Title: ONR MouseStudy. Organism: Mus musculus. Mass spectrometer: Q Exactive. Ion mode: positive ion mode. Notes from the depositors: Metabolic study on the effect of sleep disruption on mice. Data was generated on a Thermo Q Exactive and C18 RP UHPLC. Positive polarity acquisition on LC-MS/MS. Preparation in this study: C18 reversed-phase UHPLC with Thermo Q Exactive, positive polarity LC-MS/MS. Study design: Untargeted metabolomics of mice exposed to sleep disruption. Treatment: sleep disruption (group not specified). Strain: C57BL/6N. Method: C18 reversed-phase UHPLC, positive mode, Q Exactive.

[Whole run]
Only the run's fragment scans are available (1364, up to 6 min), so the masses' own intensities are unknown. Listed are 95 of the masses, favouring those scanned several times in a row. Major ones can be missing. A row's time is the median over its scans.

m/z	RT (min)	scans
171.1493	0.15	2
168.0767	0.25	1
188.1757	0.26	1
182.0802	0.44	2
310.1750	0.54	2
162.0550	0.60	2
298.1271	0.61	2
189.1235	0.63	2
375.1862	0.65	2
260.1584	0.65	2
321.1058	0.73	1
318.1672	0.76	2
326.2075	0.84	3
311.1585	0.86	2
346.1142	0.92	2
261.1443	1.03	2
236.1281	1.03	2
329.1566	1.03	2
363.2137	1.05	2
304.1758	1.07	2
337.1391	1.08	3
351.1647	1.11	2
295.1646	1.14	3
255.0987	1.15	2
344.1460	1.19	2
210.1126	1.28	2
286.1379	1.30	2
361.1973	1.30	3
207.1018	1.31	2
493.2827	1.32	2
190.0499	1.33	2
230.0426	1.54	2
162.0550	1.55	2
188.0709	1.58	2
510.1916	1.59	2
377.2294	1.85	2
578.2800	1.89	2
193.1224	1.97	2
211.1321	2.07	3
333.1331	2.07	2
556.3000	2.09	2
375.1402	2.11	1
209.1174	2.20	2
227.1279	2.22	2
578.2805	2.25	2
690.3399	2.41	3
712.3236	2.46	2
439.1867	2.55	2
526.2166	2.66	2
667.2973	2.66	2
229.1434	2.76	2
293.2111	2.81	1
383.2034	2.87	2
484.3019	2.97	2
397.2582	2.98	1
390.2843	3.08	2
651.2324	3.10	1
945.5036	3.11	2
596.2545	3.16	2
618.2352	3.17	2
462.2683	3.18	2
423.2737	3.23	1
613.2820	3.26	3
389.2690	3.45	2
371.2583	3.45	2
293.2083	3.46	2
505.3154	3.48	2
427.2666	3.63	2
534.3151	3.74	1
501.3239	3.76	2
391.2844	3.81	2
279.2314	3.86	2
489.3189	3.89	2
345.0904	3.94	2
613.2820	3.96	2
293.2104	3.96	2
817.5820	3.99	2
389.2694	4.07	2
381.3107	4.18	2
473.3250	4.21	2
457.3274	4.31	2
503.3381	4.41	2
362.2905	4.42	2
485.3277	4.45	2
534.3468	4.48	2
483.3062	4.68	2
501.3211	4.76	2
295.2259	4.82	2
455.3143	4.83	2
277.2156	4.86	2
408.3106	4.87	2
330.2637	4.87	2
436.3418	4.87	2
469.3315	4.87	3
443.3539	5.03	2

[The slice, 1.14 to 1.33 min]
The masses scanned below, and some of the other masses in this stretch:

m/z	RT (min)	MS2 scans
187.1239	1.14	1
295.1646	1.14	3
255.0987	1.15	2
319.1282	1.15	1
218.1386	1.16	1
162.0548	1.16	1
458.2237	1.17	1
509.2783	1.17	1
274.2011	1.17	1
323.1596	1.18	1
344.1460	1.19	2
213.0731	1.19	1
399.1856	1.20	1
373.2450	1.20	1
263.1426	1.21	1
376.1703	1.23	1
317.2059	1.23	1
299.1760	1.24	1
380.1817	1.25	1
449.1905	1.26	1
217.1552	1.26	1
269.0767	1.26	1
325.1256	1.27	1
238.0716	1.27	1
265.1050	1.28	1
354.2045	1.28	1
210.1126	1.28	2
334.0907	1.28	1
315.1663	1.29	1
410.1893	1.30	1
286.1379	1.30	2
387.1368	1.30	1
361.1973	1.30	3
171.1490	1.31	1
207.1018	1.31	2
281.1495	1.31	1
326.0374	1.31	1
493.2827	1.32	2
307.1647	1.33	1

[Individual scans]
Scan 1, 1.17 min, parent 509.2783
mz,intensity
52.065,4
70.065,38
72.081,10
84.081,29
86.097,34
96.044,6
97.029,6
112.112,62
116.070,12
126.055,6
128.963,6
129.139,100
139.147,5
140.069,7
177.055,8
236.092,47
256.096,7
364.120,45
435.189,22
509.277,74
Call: Ion formula probably C28H37N4O5+. This scan alone may not settle the call.
Peak formulas, by exact mass: 509.277 C28H37N4O5+ precursor | 364.120 C21H18NO5+ | 236.092 C12H14NO4+ | 177.055 C10H9O3+ | 129.139 C7H17N2+ | 126.055 C6H8NO2+ | 116.070 C5H10NO2+ | 112.112 C7H14N+ | 97.029 C5H5O2+ | 96.044 C5H6NO+ | 86.097 C5H12N+ | 84.081 C5H10N+ | 72.081 C4H10N+ | 70.065 C4H8N+

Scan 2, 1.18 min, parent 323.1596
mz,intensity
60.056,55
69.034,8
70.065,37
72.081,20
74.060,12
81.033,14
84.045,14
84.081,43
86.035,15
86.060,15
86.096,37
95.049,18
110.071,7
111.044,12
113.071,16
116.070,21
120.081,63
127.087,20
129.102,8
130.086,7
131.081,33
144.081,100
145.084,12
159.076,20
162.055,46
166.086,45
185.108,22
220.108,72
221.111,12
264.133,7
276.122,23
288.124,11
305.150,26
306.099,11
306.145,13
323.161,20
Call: Ion formula probably C16H23N2O5+.
Peak formulas, by exact mass: 323.161 C16H23N2O5+ precursor | 305.150 C16H21N2O4+ loss of H2O | 288.124 C16H18NO4+ loss of H2O + NH3 | 276.122 C15H18NO4+ loss of CH5NO | 220.108 C13H16O3+• | 185.108 C12H13N2+ | 166.086 C9H12NO2+ | 162.055 C9H8NO2+ | 159.076 C6H11N2O3+ | 144.081 C10H10N+ | 131.081 C5H11N2O2+ | 130.086 C6H12NO2+ | 129.102 C6H13N2O+ | 127.087 C6H11N2O+ | 120.081 C8H10N+ | 116.070 C5H10NO2+ | 113.071 C5H9N2O+ | 111.044 C6H7O2+ | 95.049 C6H7O+ | 86.096 C5H12N+ | 86.060 C4H8NO+ | 84.081 C5H10N+ | 84.045 C4H6NO+ | 81.033 C5H5O+ | 74.060 C3H8NO+ | 72.081 C4H10N+ | 70.065 C4H8N+ | 69.034 C4H5O+

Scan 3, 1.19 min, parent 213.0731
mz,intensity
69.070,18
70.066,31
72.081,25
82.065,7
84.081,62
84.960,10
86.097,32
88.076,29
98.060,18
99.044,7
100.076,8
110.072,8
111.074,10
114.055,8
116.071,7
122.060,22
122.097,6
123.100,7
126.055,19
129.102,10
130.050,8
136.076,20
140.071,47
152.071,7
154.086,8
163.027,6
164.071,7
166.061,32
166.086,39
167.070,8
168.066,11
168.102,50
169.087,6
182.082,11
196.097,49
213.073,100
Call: By mass alone: 168.066 C8H10NO3+, 136.076 C8H10NO+, 99.044 C5H7O2+, 82.065 C5H8N+, 70.066 C4H8N+, 69.070 C5H9+. Possible markers: 136.076 (tyrosine immonium), 70.066 (proline immonium). No confident formula. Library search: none.

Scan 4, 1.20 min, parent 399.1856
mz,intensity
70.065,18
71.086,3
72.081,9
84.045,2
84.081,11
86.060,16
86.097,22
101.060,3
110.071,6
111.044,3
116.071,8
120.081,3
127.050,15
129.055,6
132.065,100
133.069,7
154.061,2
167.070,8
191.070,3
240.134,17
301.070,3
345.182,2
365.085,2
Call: Ion formula probably C17H27N4O7+.
Peak formulas, by exact mass: 240.134 C11H18N3O3+ | 167.070 C9H11O3+ | 132.065 C5H10NO3+ | 129.055 C6H9O3+ | 127.050 C5H7N2O2+ | 116.071 C5H10NO2+ | 110.071 C5H8N3+ | 86.097 C5H12N+ | 86.060 C4H8NO+ | 84.081 C5H10N+ | 72.081 C4H10N+ | 70.065 C4H8N+

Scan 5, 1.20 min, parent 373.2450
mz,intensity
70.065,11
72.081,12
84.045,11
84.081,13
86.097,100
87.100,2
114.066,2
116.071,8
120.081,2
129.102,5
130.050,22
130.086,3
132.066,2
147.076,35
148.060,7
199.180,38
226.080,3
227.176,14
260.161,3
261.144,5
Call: Tentatively Ile-Ile-Gln, CCC(C)C(N)C(=O)NC(C(=O)NC(CCC(N)=O)C(=O)O)C(C)CC or a related isomer (C17H32N4O5, [M+H]+).
Peak formulas, by exact mass: 261.144 C11H21N2O5+ | 227.176 C12H23N2O2+ | 199.180 C11H23N2O+ | 148.060 C5H10NO4+ | 147.076 C5H11N2O3+ | 130.050 C5H8NO3+ | 129.102 C6H13N2O+ | 116.071 C5H10NO2+ | 86.097 C5H12N+ | 84.081 C5H10N+ | 84.045 C4H6NO+ | 72.081 C4H10N+ | 70.065 C4H8N+
Possible structures for C17H32N4O5 [M+H]+ (probability): Ile-Ile-Gln, CCC(C)C(N)C(=O)NC(C(=O)NC(CCC(N)=O)C(=O)O)C(C)CC, p=0.12 | Ile-Leu-Gln, CCC(C)C(N)C(=O)NC(CC(C)C)C(=O)NC(CCC(N)=O)C(=O)O, p=0.04 | Leu-Leu-Gln, CC(C)CC(N)C(=O)NC(CC(C)C)C(=O)NC(CCC(N)=O)C(=O)O, p=0.03 | something else, p=0.81

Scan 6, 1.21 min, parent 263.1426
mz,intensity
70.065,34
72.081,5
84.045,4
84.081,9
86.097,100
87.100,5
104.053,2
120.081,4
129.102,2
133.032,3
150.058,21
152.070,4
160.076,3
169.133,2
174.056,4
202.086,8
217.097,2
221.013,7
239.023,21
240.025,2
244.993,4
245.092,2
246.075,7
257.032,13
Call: [M+H]+ of C11H22N2O3S; probably Leu-met, CSCCC(NC(=O)C(N)CC(C)C)C(=O)O or a near isomer.
Peak formulas, by exact mass: 150.058 C5H12NO2S+ | 86.097 C5H12N+ | 84.081 C5H10N+ | 72.081 C4H10N+ | 70.065 C4H8N+
Possible structures for C11H22N2O3S [M+H]+ (probability): Leu-met, CSCCC(NC(=O)C(N)CC(C)C)C(=O)O, p=0.18 | H-Ile-Met-OH, CCC(C)C(N)C(=O)NC(CCSC)C(=O)O, p=0.10 | something else, p=0.72

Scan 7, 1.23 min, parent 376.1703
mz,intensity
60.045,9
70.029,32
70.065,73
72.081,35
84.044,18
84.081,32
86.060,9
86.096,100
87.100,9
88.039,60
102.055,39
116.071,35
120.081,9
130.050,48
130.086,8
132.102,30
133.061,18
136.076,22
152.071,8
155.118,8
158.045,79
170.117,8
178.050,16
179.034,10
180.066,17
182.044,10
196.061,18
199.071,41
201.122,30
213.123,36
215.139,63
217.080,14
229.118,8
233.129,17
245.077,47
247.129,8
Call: Ion C15H26N3O8+, likely [M+H]+ of C15H25N3O8; structure open. This scan alone may not settle the call.
Peak formulas, by exact mass: 247.129 C10H19N2O5+ | 245.077 C9H13N2O6+ | 233.129 C13H17N2O2+ | 229.118 C10H17N2O4+ | 215.139 C10H19N2O3+ | 213.123 C10H17N2O3+ | 201.122 C9H17N2O3+ | 199.071 C8H11N2O4+ | 196.061 C9H10NO4+ | 182.044 C8H8NO4+ | 180.066 C9H10NO3+ | 179.034 C9H7O4+ | 178.050 C9H8NO3+ | 170.117 C9H16NO2+ | 158.045 C6H8NO4+ | 155.118 C8H15N2O+ | 152.071 C8H10NO2+ | 136.076 C8H10NO+ | 133.061 C4H9N2O3+ | 132.102 C6H14NO2+ | 130.086 C6H12NO2+ | 130.050 C5H8NO3+ | 120.081 C8H10N+ | 116.071 C5H10NO2+ | 102.055 C4H8NO2+ | 88.039 C3H6NO2+ | 86.096 C5H12N+ | 86.060 C4H8NO+ | 84.081 C5H10N+ | 84.044 C4H6NO+ | 72.081 C4H10N+ | 70.065 C4H8N+ | 70.029 C3H4NO+ | 60.045 C2H6NO+

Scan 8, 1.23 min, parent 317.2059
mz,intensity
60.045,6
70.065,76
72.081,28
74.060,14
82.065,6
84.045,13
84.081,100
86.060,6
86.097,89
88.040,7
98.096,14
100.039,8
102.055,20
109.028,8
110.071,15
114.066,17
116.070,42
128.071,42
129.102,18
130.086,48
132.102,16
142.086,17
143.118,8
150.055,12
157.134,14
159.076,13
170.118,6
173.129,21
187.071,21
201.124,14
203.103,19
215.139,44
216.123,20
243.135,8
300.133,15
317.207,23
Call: Ion C15H29N2O5+, likely [M+H]+ of C15H28N2O5; structure open. This scan alone may not settle the call.
Peak formulas, by exact mass: 317.207 C15H29N2O5+ precursor | 243.135 C11H19N2O4+ loss of C4H10O | 216.123 C10H18NO4+ | 215.139 C10H19N2O3+ | 203.103 C8H15N2O4+ | 201.124 C9H17N2O3+ | 187.071 C7H11N2O4+ | 173.129 C8H17N2O2+ | 170.118 C9H16NO2+ | 159.076 C6H11N2O3+ | 157.134 C8H17N2O+ | 150.055 C8H8NO2+ | 143.118 C7H15N2O+ | 142.086 C7H12NO2+ | 132.102 C6H14NO2+ | 130.086 C6H12NO2+ | 129.102 C6H13N2O+ | 128.071 C6H10NO2+ | 116.070 C5H10NO2+ | 109.028 C6H5O2+ | 102.055 C4H8NO2+ | 100.039 C4H6NO2+ | 98.096 C6H12N+ | 88.040 C3H6NO2+ | 86.097 C5H12N+ | 86.060 C4H8NO+ | 84.081 C5H10N+ | 84.045 C4H6NO+ | 82.065 C5H8N+ | 74.060 C3H8NO+ | 72.081 C4H10N+ | 70.065 C4H8N+ | 60.045 C2H6NO+

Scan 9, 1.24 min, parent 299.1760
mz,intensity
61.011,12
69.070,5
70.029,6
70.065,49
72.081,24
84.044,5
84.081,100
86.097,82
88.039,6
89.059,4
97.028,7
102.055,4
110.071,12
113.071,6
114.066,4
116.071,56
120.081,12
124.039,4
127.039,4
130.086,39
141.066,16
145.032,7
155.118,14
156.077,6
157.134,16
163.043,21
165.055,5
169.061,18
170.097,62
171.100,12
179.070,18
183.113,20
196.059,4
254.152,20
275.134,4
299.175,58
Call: Ion formula probably C18H23N2O2+.
Peak formulas, by exact mass: 299.175 C18H23N2O2+ precursor | 183.113 C9H15N2O2+ | 170.097 C12H12N+ | 157.134 C8H17N2O+ | 155.118 C8H15N2O+ | 141.066 C6H9N2O2+ | 130.086 C6H12NO2+ | 124.039 C6H6NO2+ | 120.081 C8H10N+ | 116.071 C5H10NO2+ | 113.071 C5H9N2O+ | 102.055 C4H8NO2+ | 97.028 C5H5O2+ | 88.039 C3H6NO2+ | 86.097 C5H12N+ | 84.081 C5H10N+ | 84.044 C4H6NO+ | 72.081 C4H10N+ | 70.065 C4H8N+ | 70.029 C3H4NO+ | 69.070 C5H9+

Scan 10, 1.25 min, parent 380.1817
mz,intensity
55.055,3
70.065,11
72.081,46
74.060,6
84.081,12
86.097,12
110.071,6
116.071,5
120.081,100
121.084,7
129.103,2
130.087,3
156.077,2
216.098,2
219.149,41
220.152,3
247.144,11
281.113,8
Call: Tentatively Val-Phe-Asp, CC(C)C(N)C(=O)NC(Cc1ccccc1)C(=O)NC(CC(=O)O)C(=O)O or a related isomer (C18H25N3O6, [M+H]+).
Peak formulas, by exact mass: 281.113 C13H17N2O5+ loss of C5H9NO | 247.144 C14H19N2O2+ | 219.149 C13H19N2O+ | 120.081 C8H10N+ | 116.071 C5H10NO2+ | 110.071 C5H8N3+ | 86.097 C5H12N+ | 84.081 C5H10N+ | 74.060 C3H8NO+ | 72.081 C4H10N+ | 70.065 C4H8N+

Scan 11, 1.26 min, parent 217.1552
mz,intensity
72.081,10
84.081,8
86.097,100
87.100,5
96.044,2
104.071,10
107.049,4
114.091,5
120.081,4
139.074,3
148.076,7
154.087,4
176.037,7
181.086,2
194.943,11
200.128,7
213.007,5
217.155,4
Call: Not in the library, but it fragments like H-Leu-Ile-OH (CCC(C)C(NC(=O)C(N)CC(C)C)C(=O)O) offset by -28.0313 = -C2H4. So [M+H]+ of C10H20N2O3. The link is tentative.
Peak formulas, by exact mass: 217.155 C10H21N2O3+ precursor | 120.081 C8H10N+ | 104.071 C4H10NO2+ | 86.097 C5H12N+ | 84.081 C5H10N+ | 72.081 C4H10N+

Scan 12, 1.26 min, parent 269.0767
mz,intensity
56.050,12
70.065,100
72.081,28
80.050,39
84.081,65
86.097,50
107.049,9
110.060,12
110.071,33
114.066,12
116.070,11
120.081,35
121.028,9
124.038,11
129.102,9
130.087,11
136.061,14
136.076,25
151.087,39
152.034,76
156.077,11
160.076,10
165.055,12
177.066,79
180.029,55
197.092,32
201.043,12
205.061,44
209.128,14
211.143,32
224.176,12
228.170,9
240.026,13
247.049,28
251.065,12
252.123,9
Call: Formula C11H12N2O6 ([M+H]+), rings plus double bonds: 7. No structure assigned.
Peak formulas, by exact mass: 251.065 C11H11N2O5+ loss of H2O | 205.061 C10H9N2O3+ loss of CH2O2 + H2O | 197.092 C9H13N2O3+ loss of C2O3 | 180.029 C8H6NO4+ loss of C3H7NO2 | 177.066 C9H9N2O2+ loss of C2H4O4 | 165.055 C9H9O3+ | 160.076 C10H10NO+ | 152.034 C7H6NO3+ | 151.087 C8H11N2O+ | 136.076 C8H10NO+ | 124.038 C6H6NO2+ | 121.028 C7H5O2+ | 120.081 C8H10N+ | 116.070 C5H10NO2+ | 110.060 C6H8NO+ | 107.049 C7H7O+ | 84.081 C5H10N+ | 80.050 C5H6N+ | 70.065 C4H8N+ | 56.050 C3H6N+

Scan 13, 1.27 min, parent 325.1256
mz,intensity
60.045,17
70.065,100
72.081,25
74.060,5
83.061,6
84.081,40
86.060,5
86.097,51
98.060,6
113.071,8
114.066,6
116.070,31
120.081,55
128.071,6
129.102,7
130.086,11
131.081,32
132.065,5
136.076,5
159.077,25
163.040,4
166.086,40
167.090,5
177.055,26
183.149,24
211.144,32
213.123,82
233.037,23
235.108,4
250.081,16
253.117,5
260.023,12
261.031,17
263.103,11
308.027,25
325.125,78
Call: By mass alone: 159.077 C6H11N2O3+, 131.081 C5H11N2O2+, 120.081 C8H10N+, 116.070 C5H10NO2+, 113.071 C5H9N2O+, 86.097 C5H12N+, 84.081 C5H10N+, 83.061 C4H7N2+, 72.081 C4H10N+, 70.065 C4H8N+, 60.045 C2H6NO+. Possible markers: 120.081 (phenylalanine immonium), 86.097 (leucine or isoleucine immonium), 84.081 (lysine or pipecolate immonium). Candidate ion formulas, none certain: C12H17N6O5+ 0.25. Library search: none.

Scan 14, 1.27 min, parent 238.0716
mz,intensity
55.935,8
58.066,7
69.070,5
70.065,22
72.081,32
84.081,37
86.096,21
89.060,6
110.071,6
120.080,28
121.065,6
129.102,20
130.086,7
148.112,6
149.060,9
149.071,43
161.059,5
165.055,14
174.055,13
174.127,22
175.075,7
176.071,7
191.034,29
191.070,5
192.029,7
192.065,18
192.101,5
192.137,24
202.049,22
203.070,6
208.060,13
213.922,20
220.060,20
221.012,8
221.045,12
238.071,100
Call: Ion formula probably C11H12NO5+.

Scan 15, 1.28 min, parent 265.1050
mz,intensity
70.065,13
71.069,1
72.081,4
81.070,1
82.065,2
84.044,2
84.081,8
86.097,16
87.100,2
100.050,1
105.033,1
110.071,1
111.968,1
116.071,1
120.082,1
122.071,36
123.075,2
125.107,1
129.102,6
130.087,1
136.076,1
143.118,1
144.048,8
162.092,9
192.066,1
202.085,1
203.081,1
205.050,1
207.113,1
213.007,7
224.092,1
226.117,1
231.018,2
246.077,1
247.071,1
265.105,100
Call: By mass alone: 86.097 C5H12N+, 84.081 C5H10N+, 82.065 C5H8N+, 72.081 C4H10N+, 70.065 C4H8N+. Possible markers: 86.097 (leucine or isoleucine immonium), 84.081 (lysine or pipecolate immonium), 70.065 (proline immonium). No confident formula. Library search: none.

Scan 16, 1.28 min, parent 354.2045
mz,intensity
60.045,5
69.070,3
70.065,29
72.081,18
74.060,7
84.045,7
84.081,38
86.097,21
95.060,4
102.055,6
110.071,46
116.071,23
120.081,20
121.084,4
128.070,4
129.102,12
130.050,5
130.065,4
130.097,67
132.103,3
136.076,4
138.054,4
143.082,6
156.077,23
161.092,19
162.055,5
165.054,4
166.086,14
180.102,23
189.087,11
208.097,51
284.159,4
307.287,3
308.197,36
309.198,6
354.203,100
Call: Ion C17H28N3O5+, likely [M+H]+ of C17H27N3O5; structure open.
Peak formulas, by exact mass: 354.203 C17H28N3O5+ precursor | 308.197 C16H26N3O3+ loss of CH2O2 | 208.097 C11H14NO3+ | 189.087 C7H13N2O4+ | 180.102 C10H14NO2+ | 166.086 C9H12NO2+ | 165.054 C9H9O3+ | 162.055 C9H8NO2+ | 161.092 C6H13N2O3+ | 156.077 C6H10N3O2+ | 143.082 C6H11N2O2+ | 136.076 C8H10NO+ | 130.097 C5H12N3O+ | 130.065 C9H8N+ | 130.050 C5H8NO3+ | 129.102 C6H13N2O+ | 128.070 C6H10NO2+ | 120.081 C8H10N+ | 116.071 C5H10NO2+ | 110.071 C5H8N3+ | 102.055 C4H8NO2+ | 95.060 C5H7N2+ | 86.097 C5H12N+ | 84.081 C5H10N+ | 84.045 C4H6NO+ | 74.060 C3H8NO+ | 72.081 C4H10N+ | 70.065 C4H8N+ | 69.070 C5H9+ | 60.045 C2H6NO+

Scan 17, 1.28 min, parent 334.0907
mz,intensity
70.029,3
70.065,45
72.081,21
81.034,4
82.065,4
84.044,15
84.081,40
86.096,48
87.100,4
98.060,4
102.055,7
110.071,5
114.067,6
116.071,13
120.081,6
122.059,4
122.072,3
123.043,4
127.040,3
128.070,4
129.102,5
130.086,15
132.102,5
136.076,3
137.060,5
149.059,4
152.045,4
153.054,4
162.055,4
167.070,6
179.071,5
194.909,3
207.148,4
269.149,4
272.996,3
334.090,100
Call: Ion C14H17NNaO7+, likely [M+Na]+ of C14H17NO7; structure open. Another ion of the same compound would help confirm this.
Peak formulas, by exact mass: 334.090 C14H17NNaO7+ precursor | 179.071 C10H11O3+ | 167.070 C9H11O3+ | 162.055 C9H8NO2+ | 153.054 C8H9O3+ | 149.059 C9H9O2+ | 137.060 C8H9O2+ | 136.076 C8H10NO+ | 132.102 C6H14NO2+ | 130.086 C6H12NO2+ | 128.070 C6H10NO2+ | 127.040 C6H7O3+ | 123.043 C7H7O2+ | 122.059 C7H8NO+ | 120.081 C8H10N+ | 116.071 C5H10NO2+ | 102.055 C4H8NO2+ | 98.060 C5H8NO+ | 86.096 C5H12N+ | 84.081 C5H10N+ | 84.044 C4H6NO+ | 82.065 C5H8N+ | 81.034 C5H5O+ | 72.081 C4H10N+ | 70.065 C4H8N+ | 70.029 C3H4NO+

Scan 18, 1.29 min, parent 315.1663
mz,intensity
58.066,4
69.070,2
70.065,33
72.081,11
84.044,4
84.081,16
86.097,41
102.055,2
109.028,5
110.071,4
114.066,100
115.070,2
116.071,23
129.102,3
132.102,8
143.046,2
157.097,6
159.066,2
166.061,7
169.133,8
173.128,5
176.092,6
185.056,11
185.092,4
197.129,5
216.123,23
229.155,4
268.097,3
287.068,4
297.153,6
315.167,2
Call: Candidate ion formulas, none certain: C13H23N4O5+ 0.80. If right, neutral C13H22N4O5, [M+H]+. If C13H23N4O5+: assigned product ions: 216.123 C10H18NO4+, 197.129 C10H17N2O2+, 185.092 C8H13N2O3+, 185.056 C7H9N2O4+, 176.092 C7H14NO4+, 173.128 C8H17N2O2+, 169.133 C9H17N2O+, 166.061 C7H8N3O2+, 157.097 C7H13N2O2+, 132.102 C6H14NO2+, 114.066 C4H8N3O+, 110.071 C5H8N3+, 109.028 C6H5O2+, 86.097 C5H12N+, 84.081 C5H10N+, 84.044 C4H6NO+, 72.081 C4H10N+, 70.065 C4H8N+, 58.066 C3H8N+. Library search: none.

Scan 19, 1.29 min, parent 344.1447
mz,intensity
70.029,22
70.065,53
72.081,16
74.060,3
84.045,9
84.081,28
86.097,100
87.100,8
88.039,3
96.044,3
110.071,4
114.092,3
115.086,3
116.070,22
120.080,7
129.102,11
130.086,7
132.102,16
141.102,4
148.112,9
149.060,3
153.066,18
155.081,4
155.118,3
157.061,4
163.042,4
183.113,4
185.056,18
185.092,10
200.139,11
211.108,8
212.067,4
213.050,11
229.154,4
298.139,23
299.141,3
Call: Ion formula probably C14H22N3O7+. Another ion of the same compound would help confirm this.
Peak formulas, by exact mass: 298.139 C13H20N3O5+ loss of CH2O2 | 229.154 C11H21N2O3+ | 213.050 C8H9N2O5+ | 211.108 C10H15N2O3+ | 200.139 C9H18N3O2+ | 185.092 C8H13N2O3+ | 185.056 C7H9N2O4+ | 157.061 C6H9N2O3+ | 153.066 C7H9N2O2+ | 148.112 C10H14N+ | 141.102 C7H13N2O+ | 132.102 C6H14NO2+ | 130.086 C6H12NO2+ | 129.102 C6H13N2O+ | 120.080 C8H10N+ | 116.070 C5H10NO2+ | 86.097 C5H12N+ | 84.081 C5H10N+ | 84.045 C4H6NO+ | 72.081 C4H10N+ | 70.065 C4H8N+ | 70.029 C3H4NO+

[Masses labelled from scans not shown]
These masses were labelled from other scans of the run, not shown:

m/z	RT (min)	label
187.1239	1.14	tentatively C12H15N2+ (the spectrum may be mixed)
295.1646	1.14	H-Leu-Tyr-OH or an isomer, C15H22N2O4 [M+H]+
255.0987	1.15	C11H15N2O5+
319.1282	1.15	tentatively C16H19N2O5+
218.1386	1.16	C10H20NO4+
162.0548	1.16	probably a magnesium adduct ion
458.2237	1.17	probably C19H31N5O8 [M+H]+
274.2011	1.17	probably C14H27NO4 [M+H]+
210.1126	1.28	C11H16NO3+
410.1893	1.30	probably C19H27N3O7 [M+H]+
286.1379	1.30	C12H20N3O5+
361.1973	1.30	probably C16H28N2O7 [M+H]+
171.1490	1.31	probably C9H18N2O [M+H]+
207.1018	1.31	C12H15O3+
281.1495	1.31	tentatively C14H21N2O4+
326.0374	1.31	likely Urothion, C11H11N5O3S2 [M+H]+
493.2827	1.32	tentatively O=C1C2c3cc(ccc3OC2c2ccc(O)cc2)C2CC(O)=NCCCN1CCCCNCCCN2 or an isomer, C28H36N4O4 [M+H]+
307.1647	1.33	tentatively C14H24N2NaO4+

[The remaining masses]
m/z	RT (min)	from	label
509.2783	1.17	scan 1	tentatively C28H37N4O5+
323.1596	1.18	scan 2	tentatively C16H23N2O5+
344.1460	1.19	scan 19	tentatively C14H22N3O7+
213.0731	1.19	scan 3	not assigned
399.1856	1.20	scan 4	tentatively C17H27N4O7+
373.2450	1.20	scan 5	tentatively Ile-Ile-Gln or an isomer, C17H32N4O5 [M+H]+
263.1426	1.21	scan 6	likely Leu-met or an isomer, C11H22N2O3S [M+H]+
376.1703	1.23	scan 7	probably C15H25N3O8 [M+H]+
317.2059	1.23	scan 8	probably C15H28N2O5 [M+H]+
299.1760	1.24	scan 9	tentatively C18H23N2O2+
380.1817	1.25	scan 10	tentatively Val-Phe-Asp or an isomer, C18H25N3O6 [M+H]+
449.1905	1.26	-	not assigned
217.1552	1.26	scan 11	probably C10H20N2O3 [M+H]+
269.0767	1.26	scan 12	probably C11H12N2O6 [M+H]+
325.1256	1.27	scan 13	not assigned
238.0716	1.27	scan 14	tentatively C11H12NO5+
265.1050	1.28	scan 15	not assigned
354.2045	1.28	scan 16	probably C17H27N3O5 [M+H]+
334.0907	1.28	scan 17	probably C14H17NO7 [M+Na]+
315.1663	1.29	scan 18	not assigned
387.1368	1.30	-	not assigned